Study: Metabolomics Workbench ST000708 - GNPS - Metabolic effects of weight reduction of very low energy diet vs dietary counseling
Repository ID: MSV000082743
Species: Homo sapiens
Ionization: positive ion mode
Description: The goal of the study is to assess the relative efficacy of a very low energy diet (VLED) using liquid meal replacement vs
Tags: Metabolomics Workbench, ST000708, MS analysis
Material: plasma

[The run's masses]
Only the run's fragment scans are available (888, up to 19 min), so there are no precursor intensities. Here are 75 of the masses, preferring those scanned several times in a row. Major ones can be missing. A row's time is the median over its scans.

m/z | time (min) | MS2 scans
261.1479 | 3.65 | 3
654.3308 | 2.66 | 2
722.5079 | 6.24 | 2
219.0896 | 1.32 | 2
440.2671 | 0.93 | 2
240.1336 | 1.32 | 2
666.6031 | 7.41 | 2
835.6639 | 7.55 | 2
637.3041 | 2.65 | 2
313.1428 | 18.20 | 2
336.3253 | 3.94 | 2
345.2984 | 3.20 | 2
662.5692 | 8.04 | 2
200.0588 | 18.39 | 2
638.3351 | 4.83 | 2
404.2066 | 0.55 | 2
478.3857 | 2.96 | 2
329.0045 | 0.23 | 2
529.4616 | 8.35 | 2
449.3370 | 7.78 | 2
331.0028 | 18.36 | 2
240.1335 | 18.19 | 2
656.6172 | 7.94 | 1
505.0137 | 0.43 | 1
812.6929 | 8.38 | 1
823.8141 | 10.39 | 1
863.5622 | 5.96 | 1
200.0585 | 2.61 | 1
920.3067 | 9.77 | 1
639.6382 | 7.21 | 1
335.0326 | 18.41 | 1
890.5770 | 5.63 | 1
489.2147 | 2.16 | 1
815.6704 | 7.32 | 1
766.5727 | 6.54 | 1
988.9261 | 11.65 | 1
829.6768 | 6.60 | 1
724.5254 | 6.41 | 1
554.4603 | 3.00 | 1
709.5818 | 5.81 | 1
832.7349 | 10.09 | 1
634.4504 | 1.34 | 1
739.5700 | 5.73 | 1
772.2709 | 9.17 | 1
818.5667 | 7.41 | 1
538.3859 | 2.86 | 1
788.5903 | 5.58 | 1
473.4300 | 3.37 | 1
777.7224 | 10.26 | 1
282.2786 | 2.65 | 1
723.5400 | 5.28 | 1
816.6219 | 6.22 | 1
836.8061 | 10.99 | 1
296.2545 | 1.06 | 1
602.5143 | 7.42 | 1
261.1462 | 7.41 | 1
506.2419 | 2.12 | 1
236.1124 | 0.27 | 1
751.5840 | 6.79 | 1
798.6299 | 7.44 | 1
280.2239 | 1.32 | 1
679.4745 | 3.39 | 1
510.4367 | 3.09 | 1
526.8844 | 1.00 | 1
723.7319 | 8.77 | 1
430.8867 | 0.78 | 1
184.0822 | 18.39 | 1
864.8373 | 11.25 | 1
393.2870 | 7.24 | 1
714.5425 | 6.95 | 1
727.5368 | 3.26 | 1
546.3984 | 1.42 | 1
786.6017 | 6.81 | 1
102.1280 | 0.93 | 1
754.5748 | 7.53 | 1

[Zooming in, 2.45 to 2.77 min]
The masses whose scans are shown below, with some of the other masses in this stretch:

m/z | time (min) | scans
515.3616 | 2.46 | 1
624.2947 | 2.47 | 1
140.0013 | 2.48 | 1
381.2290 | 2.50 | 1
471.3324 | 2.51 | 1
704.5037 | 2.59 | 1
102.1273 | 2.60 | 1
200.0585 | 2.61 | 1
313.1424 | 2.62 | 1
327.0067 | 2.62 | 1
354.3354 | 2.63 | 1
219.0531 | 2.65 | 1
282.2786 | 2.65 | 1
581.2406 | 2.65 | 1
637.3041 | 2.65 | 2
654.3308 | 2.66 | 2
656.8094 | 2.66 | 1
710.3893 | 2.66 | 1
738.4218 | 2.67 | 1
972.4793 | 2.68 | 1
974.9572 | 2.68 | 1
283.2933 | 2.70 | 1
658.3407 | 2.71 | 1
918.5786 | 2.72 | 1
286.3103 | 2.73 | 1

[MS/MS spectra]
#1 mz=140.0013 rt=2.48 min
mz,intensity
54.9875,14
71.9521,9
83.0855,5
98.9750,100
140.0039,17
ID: Likely inorganic or metal-containing ion.

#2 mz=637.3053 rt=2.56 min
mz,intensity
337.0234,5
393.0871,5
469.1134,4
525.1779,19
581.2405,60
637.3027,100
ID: Best ion formula, uncertain: C33H51O8P2+. Another ion of the same compound would help confirm this.
Fragment ions: 393.0871 C15H23O8P2+; 469.1134 C21H27O8P2+ (loss of C12H24); 525.1779 C25H35O8P2+ (loss of C8H16); 581.2405 C29H43O8P2+ (loss of C4H8); 637.3027 C33H51O8P2+ precursor

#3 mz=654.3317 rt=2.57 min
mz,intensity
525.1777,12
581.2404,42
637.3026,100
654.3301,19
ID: [M+NH4]+ of C33H50O8P2; best candidate, uncertain: CC(C)(C)c1ccc(OP2(=O)OCC3(CO2)COP(=O)(Oc2ccc(C(C)(C)C)cc2C(C)(C)C)OC3)c(C(C)(C)C)c1.
Fragment ions: 525.1777 C25H35O8P2+ (loss of C8H19N); 581.2404 C29H43O8P2+ (loss of C4H11N); 637.3026 C33H51O8P2+ (loss of NH3); 654.3301 C33H54NO8P2+ precursor
Candidates for C33H50O8P2 [M+NH4]+, with the chance of each: CC(C)(C)c1ccc(OP2(=O)OCC3(CO2)COP(=O)(Oc2ccc(C(C)(C)C)cc2C(C)(C)C)OC3)c(C(C)(C)C)c1 (0.63); something else (0.37)

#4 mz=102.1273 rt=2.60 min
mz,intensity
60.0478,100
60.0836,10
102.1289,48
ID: Best ion formula, uncertain: C6H16N+.

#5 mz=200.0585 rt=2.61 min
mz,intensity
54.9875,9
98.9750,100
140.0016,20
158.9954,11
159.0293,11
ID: Probably not a sample metabolite as such: calcium adduct ion, CaC7H14NO3+.

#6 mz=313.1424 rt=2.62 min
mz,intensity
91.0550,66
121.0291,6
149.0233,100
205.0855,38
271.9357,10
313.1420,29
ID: Likely Benzyl butyl phthalate, CCCCOC(=O)c1ccccc1C(=O)OCc1ccccc1 or a close isomer (C19H20O4, [M+H]+). Class: Benzene and substituted derivatives.
Fragment ions: 91.0550 C7H7+; 149.0233 C8H5O3+ (loss of C11H16O); 205.0855 C12H13O3+ (loss of C7H8O); 313.1420 C19H21O4+ precursor
Candidates for C19H20O4 [M+H]+, with the chance of each: Benzyl butyl phthalate, CCCCOC(=O)c1ccccc1C(=O)OCc1ccccc1 (0.45); something else (0.55)

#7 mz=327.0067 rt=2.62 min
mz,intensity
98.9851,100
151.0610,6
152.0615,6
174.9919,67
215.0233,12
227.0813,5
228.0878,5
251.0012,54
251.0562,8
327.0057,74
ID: Ion formula C9H19Cl3O4P+; adduct and structure open. A better scan would help confirm this.

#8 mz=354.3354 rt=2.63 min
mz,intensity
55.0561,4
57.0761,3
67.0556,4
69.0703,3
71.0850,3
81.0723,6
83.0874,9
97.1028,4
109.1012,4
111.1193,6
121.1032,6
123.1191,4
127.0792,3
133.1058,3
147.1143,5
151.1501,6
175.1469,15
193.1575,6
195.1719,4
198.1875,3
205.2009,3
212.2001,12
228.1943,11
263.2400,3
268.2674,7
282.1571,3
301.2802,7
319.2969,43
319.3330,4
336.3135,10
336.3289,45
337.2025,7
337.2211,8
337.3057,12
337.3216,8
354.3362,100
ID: Best ion formula, uncertain: C22H44NO2+.

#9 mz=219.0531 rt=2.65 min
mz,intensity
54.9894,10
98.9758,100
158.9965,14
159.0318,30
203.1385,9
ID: Likely metal adduct ion.

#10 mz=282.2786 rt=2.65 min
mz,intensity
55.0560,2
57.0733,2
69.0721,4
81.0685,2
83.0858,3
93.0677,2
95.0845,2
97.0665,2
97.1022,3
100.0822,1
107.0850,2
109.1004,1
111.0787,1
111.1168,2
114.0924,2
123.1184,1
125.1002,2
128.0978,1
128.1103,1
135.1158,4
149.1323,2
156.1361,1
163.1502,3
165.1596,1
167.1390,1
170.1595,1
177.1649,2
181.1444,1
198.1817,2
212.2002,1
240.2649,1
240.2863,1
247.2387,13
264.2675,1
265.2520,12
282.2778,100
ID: Ion formula C18H36NO+; adduct and structure open. A better scan would help confirm this.

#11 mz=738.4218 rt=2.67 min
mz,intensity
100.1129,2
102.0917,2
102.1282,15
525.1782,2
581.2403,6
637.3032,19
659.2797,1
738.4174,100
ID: Small ions: 102.1282 C6H16N+, 102.0917 C5H12NO+.

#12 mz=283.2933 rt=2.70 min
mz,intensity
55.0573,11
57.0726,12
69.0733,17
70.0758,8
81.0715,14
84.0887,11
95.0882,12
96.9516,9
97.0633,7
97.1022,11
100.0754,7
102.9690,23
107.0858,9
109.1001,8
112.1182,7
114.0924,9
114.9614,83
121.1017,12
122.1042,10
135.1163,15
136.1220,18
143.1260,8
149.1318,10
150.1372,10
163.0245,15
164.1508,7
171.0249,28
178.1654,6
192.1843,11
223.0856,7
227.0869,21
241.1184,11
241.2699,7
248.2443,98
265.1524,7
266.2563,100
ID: Unknown.

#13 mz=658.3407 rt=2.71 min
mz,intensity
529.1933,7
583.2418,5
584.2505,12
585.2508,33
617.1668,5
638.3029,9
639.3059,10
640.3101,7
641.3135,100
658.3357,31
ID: Mass differences fit NH3 to 641.3135. Tentative formulas, best first: C32H52NO13+ 0.34.

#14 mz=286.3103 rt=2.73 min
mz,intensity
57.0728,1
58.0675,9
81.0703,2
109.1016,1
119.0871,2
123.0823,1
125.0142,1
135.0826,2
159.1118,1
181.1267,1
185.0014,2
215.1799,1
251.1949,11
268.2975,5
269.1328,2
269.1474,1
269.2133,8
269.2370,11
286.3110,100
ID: Best ion formula, uncertain: C18H40NO+.

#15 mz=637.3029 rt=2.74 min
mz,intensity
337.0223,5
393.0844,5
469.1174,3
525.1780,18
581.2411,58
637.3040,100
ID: Elutes with scan 3, and together they fit one molecule, C33H50O8P2, as [M+NH4]+ there and [M+H]+ here. That would make the ion C33H51O8P2+.
Fragment ions: 337.0223 C11H15O8P2+; 393.0844 C15H23O8P2+; 469.1174 C21H27O8P2+ (loss of C12H24); 525.1780 C25H35O8P2+ (loss of C8H16); 581.2411 C29H43O8P2+ (loss of C4H8); 637.3040 C33H51O8P2+ precursor

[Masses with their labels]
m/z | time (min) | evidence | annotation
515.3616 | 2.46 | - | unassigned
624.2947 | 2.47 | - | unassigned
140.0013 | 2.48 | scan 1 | probably an inorganic or metal-containing ion
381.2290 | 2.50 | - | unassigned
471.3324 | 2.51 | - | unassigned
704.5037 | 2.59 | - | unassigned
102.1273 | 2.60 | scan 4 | tentatively C6H16N+
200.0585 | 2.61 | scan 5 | probably a calcium adduct ion
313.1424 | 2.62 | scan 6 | likely Benzyl butyl phthalate or an isomer, C19H20O4 [M+H]+, usually a lab contaminant
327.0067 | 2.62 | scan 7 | probably C9H19Cl3O4P+
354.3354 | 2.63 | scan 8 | tentatively C22H44NO2+
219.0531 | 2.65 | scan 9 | probably a metal adduct ion
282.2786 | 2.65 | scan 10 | probably C18H36NO+
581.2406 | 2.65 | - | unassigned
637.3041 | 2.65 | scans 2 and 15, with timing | probably [M+H]+ of the molecule that gives 654.3308 (C33H50O8P2), usually a lab contaminant
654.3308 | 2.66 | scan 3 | tentatively CC(C)(C)c1ccc(OP2(=O)OCC3(CO2)COP(=O)(Oc2ccc(C(C)(C)C)cc2C(C)(C)C)OC3)c(C(C)(C)C)c1, C33H50O8P2 [M+NH4]+, usually a lab contaminant
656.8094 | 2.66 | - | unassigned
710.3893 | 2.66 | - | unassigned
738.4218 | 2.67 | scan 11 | unassigned
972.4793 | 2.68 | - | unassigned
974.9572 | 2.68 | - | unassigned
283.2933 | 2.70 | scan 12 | unassigned
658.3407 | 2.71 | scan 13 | unassigned
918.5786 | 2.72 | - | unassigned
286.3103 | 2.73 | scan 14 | tentatively C18H40NO+

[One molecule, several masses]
- At 2.66 min, 2 masses probably come from one molecule, tentatively CC(C)(C)c1ccc(OP2(=O)OCC3(CO2)COP(=O)(Oc2ccc(C(C)(C)C)cc2C(C)(C)C)OC3)c(C(C)(C)C)c1 (C33H50O8P2), usually a lab contaminant: 654.3308 [M+NH4]+ and 637.3041 [M+H]+.